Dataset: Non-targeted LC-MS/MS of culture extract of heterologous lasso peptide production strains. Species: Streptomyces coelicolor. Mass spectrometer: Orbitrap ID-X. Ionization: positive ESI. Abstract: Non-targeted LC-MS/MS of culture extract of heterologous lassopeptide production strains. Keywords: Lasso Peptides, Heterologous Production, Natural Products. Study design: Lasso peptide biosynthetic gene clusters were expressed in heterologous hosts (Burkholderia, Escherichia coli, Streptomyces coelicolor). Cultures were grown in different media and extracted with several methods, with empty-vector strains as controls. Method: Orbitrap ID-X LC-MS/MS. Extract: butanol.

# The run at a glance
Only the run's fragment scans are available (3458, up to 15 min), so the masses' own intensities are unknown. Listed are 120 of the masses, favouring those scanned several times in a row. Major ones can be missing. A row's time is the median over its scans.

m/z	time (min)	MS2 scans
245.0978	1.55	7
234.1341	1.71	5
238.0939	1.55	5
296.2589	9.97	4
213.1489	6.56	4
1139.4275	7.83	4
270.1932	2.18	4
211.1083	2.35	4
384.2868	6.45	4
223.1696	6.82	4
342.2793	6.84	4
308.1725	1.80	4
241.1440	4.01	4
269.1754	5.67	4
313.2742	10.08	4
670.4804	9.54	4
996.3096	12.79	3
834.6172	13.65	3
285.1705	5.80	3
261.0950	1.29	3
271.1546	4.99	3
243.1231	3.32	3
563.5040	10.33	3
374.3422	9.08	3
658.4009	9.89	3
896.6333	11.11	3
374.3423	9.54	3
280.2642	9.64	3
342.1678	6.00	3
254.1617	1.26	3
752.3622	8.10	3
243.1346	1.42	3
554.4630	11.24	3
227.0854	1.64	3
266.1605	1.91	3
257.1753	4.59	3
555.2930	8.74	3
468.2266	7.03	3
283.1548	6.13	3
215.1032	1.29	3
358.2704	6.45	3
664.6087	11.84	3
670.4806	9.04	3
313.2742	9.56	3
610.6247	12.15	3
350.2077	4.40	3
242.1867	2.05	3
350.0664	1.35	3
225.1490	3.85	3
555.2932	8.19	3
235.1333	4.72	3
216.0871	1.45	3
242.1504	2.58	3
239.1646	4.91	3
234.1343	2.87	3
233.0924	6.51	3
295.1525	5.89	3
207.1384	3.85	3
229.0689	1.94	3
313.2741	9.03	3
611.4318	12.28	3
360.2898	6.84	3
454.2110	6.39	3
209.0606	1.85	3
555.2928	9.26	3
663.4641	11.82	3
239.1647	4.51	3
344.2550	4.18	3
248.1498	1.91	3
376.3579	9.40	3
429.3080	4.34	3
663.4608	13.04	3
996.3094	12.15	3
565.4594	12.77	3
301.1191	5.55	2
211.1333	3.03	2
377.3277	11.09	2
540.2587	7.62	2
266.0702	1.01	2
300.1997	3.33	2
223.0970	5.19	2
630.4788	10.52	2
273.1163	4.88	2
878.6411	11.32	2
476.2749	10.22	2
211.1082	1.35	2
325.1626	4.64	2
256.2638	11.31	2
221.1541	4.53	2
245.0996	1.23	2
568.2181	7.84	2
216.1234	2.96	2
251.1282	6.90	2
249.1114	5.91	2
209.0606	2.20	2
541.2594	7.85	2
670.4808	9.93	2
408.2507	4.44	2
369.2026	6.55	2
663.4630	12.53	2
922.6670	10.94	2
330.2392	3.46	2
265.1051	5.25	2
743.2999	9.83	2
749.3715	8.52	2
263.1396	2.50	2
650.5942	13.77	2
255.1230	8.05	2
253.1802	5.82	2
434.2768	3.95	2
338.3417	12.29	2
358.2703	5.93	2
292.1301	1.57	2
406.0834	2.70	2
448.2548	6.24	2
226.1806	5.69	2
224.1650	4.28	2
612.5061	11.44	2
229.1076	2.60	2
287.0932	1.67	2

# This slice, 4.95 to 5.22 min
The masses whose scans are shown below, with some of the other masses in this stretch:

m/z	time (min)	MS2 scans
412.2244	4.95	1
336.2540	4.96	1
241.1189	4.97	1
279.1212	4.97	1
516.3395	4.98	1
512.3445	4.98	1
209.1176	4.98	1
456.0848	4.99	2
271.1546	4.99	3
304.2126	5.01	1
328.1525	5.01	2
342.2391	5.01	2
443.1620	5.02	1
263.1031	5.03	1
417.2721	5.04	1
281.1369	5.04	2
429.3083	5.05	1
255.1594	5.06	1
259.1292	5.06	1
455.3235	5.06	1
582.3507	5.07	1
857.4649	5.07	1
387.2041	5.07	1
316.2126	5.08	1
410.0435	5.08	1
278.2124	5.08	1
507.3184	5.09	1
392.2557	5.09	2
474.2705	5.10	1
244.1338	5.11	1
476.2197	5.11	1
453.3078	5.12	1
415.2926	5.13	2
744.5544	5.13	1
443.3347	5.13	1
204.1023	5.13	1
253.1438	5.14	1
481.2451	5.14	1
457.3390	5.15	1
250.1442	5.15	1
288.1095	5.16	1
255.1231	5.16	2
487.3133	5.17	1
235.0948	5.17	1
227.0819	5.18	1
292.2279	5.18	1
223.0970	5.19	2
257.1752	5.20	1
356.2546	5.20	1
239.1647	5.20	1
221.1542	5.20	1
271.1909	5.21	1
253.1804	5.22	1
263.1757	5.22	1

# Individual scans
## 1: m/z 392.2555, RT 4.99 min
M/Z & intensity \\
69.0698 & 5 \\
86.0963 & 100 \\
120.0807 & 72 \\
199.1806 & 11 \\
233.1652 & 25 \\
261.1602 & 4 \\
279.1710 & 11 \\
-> Tentatively Leu-Leu-Phe, CC(C)CC(N)C(=O)NC(CC(C)C)C(=O)NC(Cc1ccccc1)C(=O)O or a related isomer (C21H33N3O4, [M+H]+). Likely class: Polypeptides.
Candidates for C21H33N3O4 [M+H]+, with the chance of each:
  Leu-Leu-Phe, CC(C)CC(N)C(=O)NC(CC(C)C)C(=O)NC(Cc1ccccc1)C(=O)O, p=21%
  Ile-Leu-Phe, CCC(C)C(N)C(=O)NC(CC(C)C)C(=O)NC(Cc1ccccc1)C(=O)O, p=5%
  Leu-Ile-Phe, CCC(C)C(NC(=O)C(N)CC(C)C)C(=O)NC(Cc1ccccc1)C(=O)O, p=5%
  Ile-Ile-Phe, CCC(C)C(N)C(=O)NC(C(=O)NC(Cc1ccccc1)C(=O)O)C(C)CC, p=4%
  not listed, p=65%
Assigned peaks:
  69.0698 C5H9+
  86.0963 C5H12N+
  120.0807 C8H10N+
  199.1806 C11H23N2O+
  233.1652 C14H21N2O+
  279.1710 C15H23N2O3+

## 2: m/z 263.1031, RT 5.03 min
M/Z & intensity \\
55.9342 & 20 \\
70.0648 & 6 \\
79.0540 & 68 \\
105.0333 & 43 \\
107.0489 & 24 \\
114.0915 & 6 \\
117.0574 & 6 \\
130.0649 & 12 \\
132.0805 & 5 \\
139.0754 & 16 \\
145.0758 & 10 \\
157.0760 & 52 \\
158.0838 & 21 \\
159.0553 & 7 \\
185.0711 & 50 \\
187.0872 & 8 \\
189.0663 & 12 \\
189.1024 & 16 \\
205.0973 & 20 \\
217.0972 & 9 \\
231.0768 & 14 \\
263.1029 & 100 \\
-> Ion formula C13H15N2O4+; adduct and structure open.
Assigned peaks:
  70.0648 C4H8N+
  79.0540 C6H7+
  105.0333 C7H5O+
  107.0489 C7H7O+
  130.0649 C9H8N+
  132.0805 C9H10N+
  139.0754 C8H11O2+
  145.0758 C9H9N2+
  157.0760 C10H9N2+
  158.0838 C10H10N2+•
  159.0553 C9H7N2O+
  185.0711 C11H9N2O+ (loss of C2H6O3)
  187.0872 C11H11N2O+ (loss of C2H4O3)
  189.0663 C10H9N2O2+ (loss of C3H6O2)
  189.1024 C11H13N2O+ (loss of C2H2O3)
  205.0973 C11H13N2O2+ (loss of C2H2O2)
  217.0972 C12H13N2O2+ (loss of CH2O2)
  231.0768 C12H11N2O3+ (loss of CH4O)
  263.1029 C13H15N2O4+ (precursor)

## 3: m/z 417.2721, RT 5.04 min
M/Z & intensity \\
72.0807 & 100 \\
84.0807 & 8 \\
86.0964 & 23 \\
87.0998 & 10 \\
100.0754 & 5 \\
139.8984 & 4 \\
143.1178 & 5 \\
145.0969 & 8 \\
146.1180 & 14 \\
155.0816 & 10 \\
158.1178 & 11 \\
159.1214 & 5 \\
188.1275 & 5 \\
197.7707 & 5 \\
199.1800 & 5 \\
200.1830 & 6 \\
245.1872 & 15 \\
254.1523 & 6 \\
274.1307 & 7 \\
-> Ion C19H37N4O6+, likely [M+H]+ of C19H36N4O6; structure open. Likely class: Polypeptides.
Assigned peaks:
  72.0807 C4H10N+
  84.0807 C5H10N+
  86.0964 C5H12N+
  100.0754 C5H10NO+
  143.1178 C7H15N2O+
  145.0969 C6H13N2O2+
  146.1180 C7H16NO2+
  155.0816 C7H11N2O2+
  158.1178 C8H16NO2+
  188.1275 C9H18NO3+
  199.1800 C11H23N2O+

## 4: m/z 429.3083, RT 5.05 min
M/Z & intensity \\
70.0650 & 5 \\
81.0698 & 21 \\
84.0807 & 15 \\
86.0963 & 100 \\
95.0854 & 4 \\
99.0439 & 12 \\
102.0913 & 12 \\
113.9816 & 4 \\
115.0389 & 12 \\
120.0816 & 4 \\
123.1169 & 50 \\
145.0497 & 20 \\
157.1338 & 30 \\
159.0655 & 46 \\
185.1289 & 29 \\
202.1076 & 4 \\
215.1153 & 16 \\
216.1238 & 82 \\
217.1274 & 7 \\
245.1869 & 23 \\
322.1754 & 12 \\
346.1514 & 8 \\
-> Ion C21H41N4O5+, likely [M+H]+ of C21H40N4O5; structure open.
Assigned peaks:
  70.0650 C4H8N+
  81.0698 C6H9+
  84.0807 C5H10N+
  86.0963 C5H12N+
  95.0854 C7H11+
  99.0439 C5H7O2+
  102.0913 C5H12NO+
  113.9816 C3NO4+
  115.0389 C5H7O3+
  120.0816 C8H10N+
  123.1169 C9H15+
  145.0497 C6H9O4+
  157.1338 C8H17N2O+
  185.1289 C9H17N2O2+
  202.1076 C9H16NO4+
  216.1238 C10H18NO4+
  245.1869 C12H25N2O3+

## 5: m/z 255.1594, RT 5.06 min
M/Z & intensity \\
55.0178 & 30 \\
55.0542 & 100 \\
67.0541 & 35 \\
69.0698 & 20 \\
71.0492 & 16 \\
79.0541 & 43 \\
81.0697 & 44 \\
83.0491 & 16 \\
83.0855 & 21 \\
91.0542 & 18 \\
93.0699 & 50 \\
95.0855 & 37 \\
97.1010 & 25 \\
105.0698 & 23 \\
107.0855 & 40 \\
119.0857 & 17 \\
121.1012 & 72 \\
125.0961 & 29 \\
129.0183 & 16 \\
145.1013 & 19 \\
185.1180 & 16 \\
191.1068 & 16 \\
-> Ion formula C14H23O4+; adduct and structure open.
Assigned peaks:
  55.0178 C3H3O+
  55.0542 C4H7+
  67.0541 C5H7+
  69.0698 C5H9+
  71.0492 C4H7O+
  79.0541 C6H7+
  81.0697 C6H9+
  83.0491 C5H7O+
  83.0855 C6H11+
  91.0542 C7H7+
  93.0699 C7H9+
  95.0855 C7H11+
  97.1010 C7H13+
  105.0698 C8H9+
  107.0855 C8H11+
  119.0857 C9H11+
  121.1012 C9H13+
  125.0961 C8H13O+
  129.0183 C5H5O4+
  145.1013 C11H13+
  185.1180 C10H17O3+ (loss of C4H6O)
  191.1068 C12H15O2+

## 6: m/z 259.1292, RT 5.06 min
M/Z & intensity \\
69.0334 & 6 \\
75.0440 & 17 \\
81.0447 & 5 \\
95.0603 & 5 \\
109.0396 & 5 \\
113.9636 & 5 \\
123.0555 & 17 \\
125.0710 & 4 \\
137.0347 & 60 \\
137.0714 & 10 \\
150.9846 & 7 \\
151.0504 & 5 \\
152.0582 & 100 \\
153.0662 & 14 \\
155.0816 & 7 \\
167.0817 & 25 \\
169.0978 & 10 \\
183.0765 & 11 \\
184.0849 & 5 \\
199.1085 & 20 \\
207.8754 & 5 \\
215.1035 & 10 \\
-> Ion C11H19N2O5+, likely [M+H]+ of C11H18N2O5; structure open.
Assigned peaks:
  69.0334 C4H5O+
  75.0440 C3H7O2+
  81.0447 C4H5N2+
  95.0603 C5H7N2+
  109.0396 C5H5N2O+
  123.0555 C6H7N2O+
  125.0710 C6H9N2O+
  137.0347 C6H5N2O2+
  137.0714 C7H9N2O+
  152.0582 C7H8N2O2+•
  153.0662 C7H9N2O2+
  155.0816 C7H11N2O2+
  167.0817 C8H11N2O2+ (loss of C3H8O3)
  169.0978 C8H13N2O2+ (loss of C3H6O3)
  183.0765 C8H11N2O3+ (loss of C3H8O2)
  199.1085 C9H15N2O3+ (loss of C2H4O2)
  215.1035 C9H15N2O4+ (loss of C2H4O)

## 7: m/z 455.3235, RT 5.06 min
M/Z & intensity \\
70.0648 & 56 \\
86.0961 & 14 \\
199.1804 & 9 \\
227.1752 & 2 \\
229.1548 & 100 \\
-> Ion formula C23H43N4O5+; adduct and structure open. Likely class: Polypeptides.
Assigned peaks:
  70.0648 C4H8N+
  86.0961 C5H12N+
  199.1804 C11H23N2O+
  229.1548 C11H21N2O3+

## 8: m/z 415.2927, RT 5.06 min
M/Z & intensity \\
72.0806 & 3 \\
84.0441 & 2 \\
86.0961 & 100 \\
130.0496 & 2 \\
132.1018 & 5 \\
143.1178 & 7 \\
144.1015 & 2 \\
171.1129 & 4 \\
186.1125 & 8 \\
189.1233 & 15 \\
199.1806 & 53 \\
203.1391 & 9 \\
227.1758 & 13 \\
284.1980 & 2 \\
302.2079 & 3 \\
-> Ion C20H39N4O5+, likely [M+H]+ of C20H38N4O5; structure open. Likely class: Polypeptides.
Assigned peaks:
  86.0961 C5H12N+
  132.1018 C6H14NO2+
  143.1178 C7H15N2O+
  186.1125 C9H16NO3+
  189.1233 C8H17N2O3+
  199.1806 C11H23N2O+
  203.1391 C9H19N2O3+
  227.1758 C12H23N2O2+

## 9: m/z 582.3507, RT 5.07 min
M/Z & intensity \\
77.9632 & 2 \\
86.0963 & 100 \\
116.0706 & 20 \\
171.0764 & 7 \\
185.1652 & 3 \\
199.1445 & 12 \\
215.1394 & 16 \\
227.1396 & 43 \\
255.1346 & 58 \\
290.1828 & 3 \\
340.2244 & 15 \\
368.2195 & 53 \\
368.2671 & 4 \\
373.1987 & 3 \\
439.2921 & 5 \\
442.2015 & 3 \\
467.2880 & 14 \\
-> Ion C28H48N5O8+, likely [M+H]+ of C28H47N5O8; structure open. Likely class: Carboxylic acids and derivatives.
Assigned peaks:
  86.0963 C5H12N+
  116.0706 C5H10NO2+
  171.0764 C7H11N2O3+
  199.1445 C10H19N2O2+
  215.1394 C10H19N2O3+
  227.1396 C11H19N2O3+
  255.1346 C12H19N2O4+
  368.2195 C20H32O6+•
  439.2921 C22H39N4O5+

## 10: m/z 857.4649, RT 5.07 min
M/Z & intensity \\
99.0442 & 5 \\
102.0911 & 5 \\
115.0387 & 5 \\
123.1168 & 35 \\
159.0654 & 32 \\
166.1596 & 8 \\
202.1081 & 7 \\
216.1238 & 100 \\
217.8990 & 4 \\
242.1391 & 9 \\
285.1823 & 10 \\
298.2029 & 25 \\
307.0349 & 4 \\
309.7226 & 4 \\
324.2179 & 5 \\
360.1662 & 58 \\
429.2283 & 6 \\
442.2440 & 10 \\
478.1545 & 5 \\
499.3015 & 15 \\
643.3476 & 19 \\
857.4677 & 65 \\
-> Small ions: 166.1596 C11H20N+, 159.0654 C7H11O4+, 123.1168 C9H15+, 115.0387 C5H7O3+, 102.0911 C5H12NO+.

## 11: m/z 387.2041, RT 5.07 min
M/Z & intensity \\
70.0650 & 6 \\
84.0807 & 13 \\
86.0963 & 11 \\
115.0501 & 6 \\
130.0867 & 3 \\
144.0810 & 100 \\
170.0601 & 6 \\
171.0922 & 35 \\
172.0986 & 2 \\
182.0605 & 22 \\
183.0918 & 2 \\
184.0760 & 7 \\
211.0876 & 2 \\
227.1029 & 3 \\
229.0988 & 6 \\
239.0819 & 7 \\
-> Small ions: 171.0922 C11H11N2+, 144.0810 C10H10N+, 115.0501 C4H7N2O2+, 86.0963 C5H12N+, 84.0807 C5H10N+, 70.0650 C4H8N+. Candidate ion formulas, none certain: C20H27N4O4+ 0.10.

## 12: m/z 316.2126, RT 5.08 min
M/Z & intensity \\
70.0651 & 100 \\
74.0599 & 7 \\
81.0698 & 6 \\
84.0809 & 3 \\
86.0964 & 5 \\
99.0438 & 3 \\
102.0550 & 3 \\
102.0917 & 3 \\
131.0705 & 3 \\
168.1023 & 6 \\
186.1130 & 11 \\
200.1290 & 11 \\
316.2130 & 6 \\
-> Tentative composition C16H30NO5+.
Assigned peaks:
  70.0651 C4H8N+
  74.0599 C3H8NO+
  81.0698 C6H9+
  86.0964 C5H12N+
  168.1023 C9H14NO2+
  186.1130 C9H16NO3+
  200.1290 C10H18NO3+
  316.2130 C16H30NO5+ (precursor)

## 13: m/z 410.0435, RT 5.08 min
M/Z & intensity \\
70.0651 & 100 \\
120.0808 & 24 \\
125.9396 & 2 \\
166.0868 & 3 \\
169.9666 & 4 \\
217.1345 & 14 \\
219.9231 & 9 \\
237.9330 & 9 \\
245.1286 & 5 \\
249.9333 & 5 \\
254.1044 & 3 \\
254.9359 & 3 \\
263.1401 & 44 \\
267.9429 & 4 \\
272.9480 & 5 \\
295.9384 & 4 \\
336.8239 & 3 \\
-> Small ions: 120.0808 C8H10N+, 70.0651 C4H8N+.

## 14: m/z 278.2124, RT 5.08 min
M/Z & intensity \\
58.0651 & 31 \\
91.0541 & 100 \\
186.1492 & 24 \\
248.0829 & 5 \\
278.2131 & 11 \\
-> Ion C17H28NO2+, likely [M]+ of C17H28NO2; structure open. Likely class: Benzene and substituted derivatives.
Candidates for C17H28NO2 [M]+, with the chance of each:
  C[N+](C)(CCCCCCCC(=O)O)Cc1ccccc1 (in silico), p=24%
  not listed, p=76%
Assigned peaks:
  58.0651 C3H8N+
  91.0541 C7H7+
  186.1492 C10H20NO2+ (loss of C7H8)
  278.2131 C17H28NO2+ (precursor)

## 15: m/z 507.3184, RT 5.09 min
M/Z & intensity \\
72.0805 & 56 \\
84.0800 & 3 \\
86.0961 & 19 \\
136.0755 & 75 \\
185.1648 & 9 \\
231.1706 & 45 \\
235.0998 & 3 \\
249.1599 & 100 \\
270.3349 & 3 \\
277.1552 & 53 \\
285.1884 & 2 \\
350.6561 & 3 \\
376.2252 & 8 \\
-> Ion C26H43N4O6+, likely [M+H]+ of C26H42N4O6; structure open.
Assigned peaks:
  72.0805 C4H10N+
  86.0961 C5H12N+
  136.0755 C8H10NO+
  185.1648 C10H21N2O+
  231.1706 C11H23N2O3+
  249.1599 C14H21N2O2+
  277.1552 C15H21N2O3+

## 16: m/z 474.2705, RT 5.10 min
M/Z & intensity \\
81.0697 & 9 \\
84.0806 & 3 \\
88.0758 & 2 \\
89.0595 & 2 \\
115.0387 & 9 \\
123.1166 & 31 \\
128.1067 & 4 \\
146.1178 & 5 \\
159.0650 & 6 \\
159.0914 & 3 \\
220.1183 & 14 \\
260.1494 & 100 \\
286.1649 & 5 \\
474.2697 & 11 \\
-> Ion C23H40NO9+, likely [M+H]+ of C23H39NO9; structure open. Likely class: Carboxylic acids and derivatives.
Candidates for C23H39NO9 [M+H]+, with the chance of each:
  COC(=O)CCC(=O)OCCOCCN1C(C)(C)CC(OC(=O)CCC(=O)OC)CC1(C)C (in silico), p=22%
  not listed, p=78%
Assigned peaks:
  81.0697 C6H9+
  115.0387 C5H7O3+
  123.1166 C9H15+
  128.1067 C7H14NO+
  146.1178 C7H16NO2+
  159.0650 C7H11O4+
  220.1183 C9H18NO5+
  260.1494 C12H22NO5+
  286.1649 C14H24NO5+
  474.2697 C23H40NO9+ (precursor)

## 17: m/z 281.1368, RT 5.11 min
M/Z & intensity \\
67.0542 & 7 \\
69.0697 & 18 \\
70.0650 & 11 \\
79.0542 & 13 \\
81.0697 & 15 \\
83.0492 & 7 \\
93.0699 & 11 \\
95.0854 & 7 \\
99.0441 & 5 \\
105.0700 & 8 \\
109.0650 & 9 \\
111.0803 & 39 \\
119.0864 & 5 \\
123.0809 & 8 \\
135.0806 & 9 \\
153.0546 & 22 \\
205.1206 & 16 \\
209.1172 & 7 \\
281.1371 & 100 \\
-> Small ions: 153.0546 C8H9O3+, 135.0806 C9H11O+, 123.0809 C8H11O+, 111.0803 C7H11O+, 109.0650 C7H9O+, 105.0700 C8H9+, 99.0441 C5H7O2+, 95.0854 C7H11+, 93.0699 C7H9+, 83.0492 C5H7O+, 81.0697 C6H9+, 79.0542 C6H7+, 70.0650 C4H8N+, 69.0697 C5H9+, 67.0542 C5H7+.

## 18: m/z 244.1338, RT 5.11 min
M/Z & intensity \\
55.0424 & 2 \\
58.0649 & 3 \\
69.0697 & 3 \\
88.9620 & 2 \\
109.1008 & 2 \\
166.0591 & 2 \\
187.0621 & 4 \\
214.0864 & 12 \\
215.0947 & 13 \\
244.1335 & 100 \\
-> Ion formula C15H18NO2+; adduct and structure open.
Candidates for C15H17NO2 [M+H]+, with the chance of each:
  2-(4-Ethoxy-3,5-dimethyl-phenyl)-pyridin-3-ol, CCOc1c(C)cc(-c2ncccc2O)cc1C, p=13%
  CCCc1c(O)c2cccc3c2n(c1=O)CCC3, p=6%
  7-ethoxy-2,3,4,10-tetrahydro-1H-acridin-9-one, CCOc1ccc2[nH]c3c(c(=O)c2c1)CCCC3, p=4%
  5-butan-2-yl-7-methyl-[1,3]dioxolo[4,5-g]isoquinoline, CCC(C)c1nc(C)cc2cc3c(cc12)OCO3, p=3%
  not listed, p=74%
Assigned peaks:
  58.0649 C3H8N+
  69.0697 C5H9+
  109.1008 C8H13+
  187.0621 C11H9NO2+•
  214.0864 C13H12NO2+ (loss of C2H6)
  215.0947 C13H13NO2+•
  244.1335 C15H18NO2+ (precursor)

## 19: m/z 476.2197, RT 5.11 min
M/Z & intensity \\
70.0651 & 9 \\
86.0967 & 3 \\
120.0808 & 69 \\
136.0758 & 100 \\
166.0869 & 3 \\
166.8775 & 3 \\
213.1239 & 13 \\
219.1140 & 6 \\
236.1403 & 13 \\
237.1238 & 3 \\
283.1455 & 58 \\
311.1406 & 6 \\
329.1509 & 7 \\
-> Ion C27H30N3O5+, likely [M+H]+ of C27H29N3O5; structure open. Likely class: Polypeptides.
Candidates for C27H29N3O5 [M+H]+, with the chance of each:
  Phe-Tyr-Phe, NC(Cc1ccccc1)C(=O)NC(Cc1ccc(O)cc1)C(=O)NC(Cc1ccccc1)C(=O)O, p=49%
  Tyr-Phe-Phe, NC(Cc1ccc(O)cc1)C(=O)NC(Cc1ccccc1)C(=O)NC(Cc1ccccc1)C(=O)O, p=13%
  Phe-Phe-Tyr, NC(Cc1ccccc1)C(=O)NC(Cc1ccccc1)C(=O)NC(Cc1ccc(O)cc1)C(=O)O, p=11%
  not listed, p=27%
Assigned peaks:
  70.0651 C4H8N+
  120.0808 C8H10N+
  136.0758 C8H10NO+
  213.1239 C10H17N2O3+
  236.1403 C14H20O3+•
  329.1509 C18H21N2O4+

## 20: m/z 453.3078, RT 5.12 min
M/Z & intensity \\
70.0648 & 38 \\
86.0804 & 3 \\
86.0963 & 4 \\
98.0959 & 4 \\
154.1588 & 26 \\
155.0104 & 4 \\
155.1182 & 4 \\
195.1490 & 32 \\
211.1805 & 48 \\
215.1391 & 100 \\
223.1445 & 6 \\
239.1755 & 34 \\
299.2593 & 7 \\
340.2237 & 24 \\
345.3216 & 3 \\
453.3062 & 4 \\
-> Ion C23H41N4O5+, likely [M+H]+ of C23H40N4O5; structure open.
Assigned peaks:
  70.0648 C4H8N+
  86.0963 C5H12N+
  98.0959 C6H12N+
  154.1588 C10H20N+
  195.1490 C11H19N2O+
  211.1805 C12H23N2O+
  215.1391 C10H19N2O3+
  223.1445 C12H19N2O2+
  239.1755 C13H23N2O2+
  340.2237 C17H30N3O4+
  453.3062 C23H41N4O5+ (precursor)

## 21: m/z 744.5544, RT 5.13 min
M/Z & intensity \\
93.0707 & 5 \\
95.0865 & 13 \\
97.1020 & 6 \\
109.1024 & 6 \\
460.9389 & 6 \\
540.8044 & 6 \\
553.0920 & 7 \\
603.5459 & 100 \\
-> Probably PA 38:3, C41H75O8P, as [M+NH4]+.
Assigned peaks:
  93.0707 C7H9+
  97.1020 C7H13+
  603.5459 C36H76O4P+

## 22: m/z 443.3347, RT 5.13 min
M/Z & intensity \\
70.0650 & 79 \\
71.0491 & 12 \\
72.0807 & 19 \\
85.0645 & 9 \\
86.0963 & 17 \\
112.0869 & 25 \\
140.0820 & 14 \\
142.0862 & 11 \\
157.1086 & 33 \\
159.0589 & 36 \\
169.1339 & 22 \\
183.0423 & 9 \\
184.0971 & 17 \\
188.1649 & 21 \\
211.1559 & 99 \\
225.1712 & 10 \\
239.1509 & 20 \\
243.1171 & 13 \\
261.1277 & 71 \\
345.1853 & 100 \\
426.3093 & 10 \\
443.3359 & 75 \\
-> Small ions: 169.1339 C9H17N2O+, 157.1086 C6H13N4O+, 142.0862 C7H12NO2+, 140.0820 C6H10N3O+, 112.0869 C5H10N3+, 86.0963 C5H12N+, 85.0645 C5H9O+, 72.0807 C4H10N+, 71.0491 C4H7O+, 70.0650 C4H8N+.

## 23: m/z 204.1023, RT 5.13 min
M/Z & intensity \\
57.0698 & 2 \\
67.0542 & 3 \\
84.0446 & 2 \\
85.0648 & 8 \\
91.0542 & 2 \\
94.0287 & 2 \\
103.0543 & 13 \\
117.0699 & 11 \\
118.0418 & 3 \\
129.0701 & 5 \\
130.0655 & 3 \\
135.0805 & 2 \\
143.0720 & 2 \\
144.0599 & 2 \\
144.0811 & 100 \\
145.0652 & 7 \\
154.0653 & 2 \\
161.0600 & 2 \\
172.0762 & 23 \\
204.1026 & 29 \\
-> Ion formula C12H14NO2+; adduct and structure open.
Assigned peaks:
  85.0648 C5H9O+
  103.0543 C8H7+
  117.0699 C9H9+ (loss of C3H5NO2)
  129.0701 C10H9+ (loss of C2H5NO2)
  144.0811 C10H10N+ (loss of C2H4O2)
  145.0652 C10H9O+ (loss of C2H5NO)
  172.0762 C11H10NO+ (loss of CH4O)
  204.1026 C12H14NO2+ (precursor)

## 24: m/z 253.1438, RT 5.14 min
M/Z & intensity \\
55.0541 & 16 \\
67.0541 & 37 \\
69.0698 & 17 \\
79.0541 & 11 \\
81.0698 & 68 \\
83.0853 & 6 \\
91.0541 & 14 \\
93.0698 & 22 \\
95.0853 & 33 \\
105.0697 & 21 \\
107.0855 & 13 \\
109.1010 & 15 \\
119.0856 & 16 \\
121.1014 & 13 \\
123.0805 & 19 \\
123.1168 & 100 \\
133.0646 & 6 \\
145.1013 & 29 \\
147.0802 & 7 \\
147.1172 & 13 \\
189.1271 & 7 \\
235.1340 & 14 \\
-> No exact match. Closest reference: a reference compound, C=C(C(=O)O)C1CCC2(C)CCCC(=C)C2C1O ([M+H]+ 251.1642), shifted by +1.9793 (+O -CH2). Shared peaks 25, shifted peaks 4. Formula C14H20O4, [M+H]+. The link is tentative.
Assigned peaks:
  55.0541 C4H7+
  67.0541 C5H7+
  69.0698 C5H9+
  79.0541 C6H7+
  81.0698 C6H9+
  83.0853 C6H11+
  91.0541 C7H7+
  93.0698 C7H9+
  95.0853 C7H11+
  105.0697 C8H9+
  107.0855 C8H11+
  109.1010 C8H13+
  119.0856 C9H11+
  121.1014 C9H13+
  123.0805 C8H11O+
  123.1168 C9H15+
  133.0646 C9H9O+
  145.1013 C11H13+
  147.0802 C10H11O+
  147.1172 C11H15+
  189.1271 C13H17O+ (loss of CH2O2 + H2O)

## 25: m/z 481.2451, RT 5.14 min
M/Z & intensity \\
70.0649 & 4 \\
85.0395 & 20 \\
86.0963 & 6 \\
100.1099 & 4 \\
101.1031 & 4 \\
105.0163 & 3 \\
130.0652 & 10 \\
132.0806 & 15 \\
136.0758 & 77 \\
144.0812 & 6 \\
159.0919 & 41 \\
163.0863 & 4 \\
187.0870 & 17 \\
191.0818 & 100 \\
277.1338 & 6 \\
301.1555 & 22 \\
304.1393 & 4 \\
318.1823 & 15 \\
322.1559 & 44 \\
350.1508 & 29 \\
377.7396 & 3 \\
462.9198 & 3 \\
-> Tentatively CC(C)CC(NC(=O)C(Cc1c[nH]c2ccccc12)NC(=O)C(N)Cc1ccc(O)cc1)C(=O)O or a related isomer (C26H32N4O5, [M+H]+). Likely class: Polypeptides.
Candidates for C26H32N4O5 [M+H]+, with the chance of each:
  CC(C)CC(NC(=O)C(Cc1c[nH]c2ccccc12)NC(=O)C(N)Cc1ccc(O)cc1)C(=O)O, p=10%
  not listed, p=90%
Assigned peaks:
  70.0649 C4H8N+
  85.0395 C3H5N2O+
  86.0963 C5H12N+
  130.0652 C9H8N+
  132.0806 C9H10N+
  136.0758 C8H10NO+
  144.0812 C10H10N+
  159.0919 C10H11N2+
  187.0870 C11H11N2O+
  191.0818 C10H11N2O2+
  277.1338 C18H17N2O+
  301.1555 C17H21N2O3+
  350.1508 C20H20N3O3+

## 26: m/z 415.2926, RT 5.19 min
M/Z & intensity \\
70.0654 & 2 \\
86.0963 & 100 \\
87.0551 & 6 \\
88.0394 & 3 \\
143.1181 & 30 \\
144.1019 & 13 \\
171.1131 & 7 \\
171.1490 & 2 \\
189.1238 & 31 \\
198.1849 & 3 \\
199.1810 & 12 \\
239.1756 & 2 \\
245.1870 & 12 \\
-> Ion C20H39N4O5+, likely [M+H]+ of C20H38N4O5; structure open.
Assigned peaks:
  86.0963 C5H12N+
  87.0551 C3H7N2O+
  143.1181 C7H15N2O+
  144.1019 C7H14NO2+
  171.1131 C8H15N2O2+
  189.1238 C8H17N2O3+
  199.1810 C11H23N2O+

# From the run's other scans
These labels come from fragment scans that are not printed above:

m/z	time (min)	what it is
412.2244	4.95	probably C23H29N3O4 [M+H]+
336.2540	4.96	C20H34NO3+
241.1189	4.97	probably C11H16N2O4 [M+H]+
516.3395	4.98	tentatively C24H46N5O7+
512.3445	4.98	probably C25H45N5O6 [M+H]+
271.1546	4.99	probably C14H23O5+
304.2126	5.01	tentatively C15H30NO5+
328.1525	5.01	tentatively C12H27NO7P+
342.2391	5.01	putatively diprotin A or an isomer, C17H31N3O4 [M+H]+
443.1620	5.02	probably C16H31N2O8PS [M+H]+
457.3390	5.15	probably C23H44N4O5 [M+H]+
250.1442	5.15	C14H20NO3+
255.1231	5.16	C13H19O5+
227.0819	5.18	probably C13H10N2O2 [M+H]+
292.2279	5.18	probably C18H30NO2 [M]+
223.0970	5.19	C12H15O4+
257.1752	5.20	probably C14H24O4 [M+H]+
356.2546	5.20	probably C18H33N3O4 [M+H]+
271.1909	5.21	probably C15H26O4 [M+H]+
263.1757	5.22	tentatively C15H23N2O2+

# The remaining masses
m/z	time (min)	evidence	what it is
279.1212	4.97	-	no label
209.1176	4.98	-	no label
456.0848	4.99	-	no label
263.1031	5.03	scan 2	C13H15N2O4+
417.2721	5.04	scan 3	probably C19H36N4O6 [M+H]+
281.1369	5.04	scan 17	no label
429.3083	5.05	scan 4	probably C21H40N4O5 [M+H]+
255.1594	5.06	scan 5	C14H23O4+
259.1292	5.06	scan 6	probably C11H18N2O5 [M+H]+
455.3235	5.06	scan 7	C23H43N4O5+
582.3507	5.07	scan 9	probably C28H47N5O8 [M+H]+
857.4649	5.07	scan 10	no label
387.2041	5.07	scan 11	no label
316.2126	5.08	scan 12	tentatively C16H30NO5+
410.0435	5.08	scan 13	no label
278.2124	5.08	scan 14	probably C17H28NO2 [M]+
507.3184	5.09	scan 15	probably C26H42N4O6 [M+H]+
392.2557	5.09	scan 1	tentatively Leu-Leu-Phe or an isomer, C21H33N3O4 [M+H]+
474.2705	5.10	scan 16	probably C23H39NO9 [M+H]+
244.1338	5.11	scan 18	C15H18NO2+
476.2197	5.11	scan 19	probably C27H29N3O5 [M+H]+
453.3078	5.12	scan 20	probably C23H40N4O5 [M+H]+
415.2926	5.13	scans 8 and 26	probably C20H38N4O5 [M+H]+
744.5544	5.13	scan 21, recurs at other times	likely PA 38:3, C41H75O8P [M+NH4]+ (perhaps background, or a peak's tail)
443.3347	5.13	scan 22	no label
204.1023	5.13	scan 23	C12H14NO2+
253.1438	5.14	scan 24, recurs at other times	probably C14H20O4 [M+H]+ (perhaps background, or a peak's tail)
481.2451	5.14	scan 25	tentatively CC(C)CC(NC(=O)C(Cc1c[nH]c2ccccc12)NC(=O)C(N)Cc1ccc(O)cc1)C(=O)O or an isomer, C26H32N4O5 [M+H]+
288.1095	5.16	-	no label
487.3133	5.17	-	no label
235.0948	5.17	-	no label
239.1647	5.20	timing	probably [M+H-H2O]+ of the molecule that gives 257.1752 (C14H24O4)
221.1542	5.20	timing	probably [M+H-2H2O]+ of the molecule that gives 257.1752 (C14H24O4)
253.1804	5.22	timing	probably [M+H-H2O]+ of the molecule that gives 271.1909 (C15H26O4)

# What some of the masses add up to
- At 5.20 min, 3 masses probably come from one molecule, C14H24O4: 257.1752 [M+H]+, 239.1647 [M+H-H2O]+ and 221.1542 [M+H-2H2O]+.
- At 5.21 min, 2 masses probably come from one molecule, C15H26O4: 271.1909 [M+H]+ and 253.1804 [M+H-H2O]+.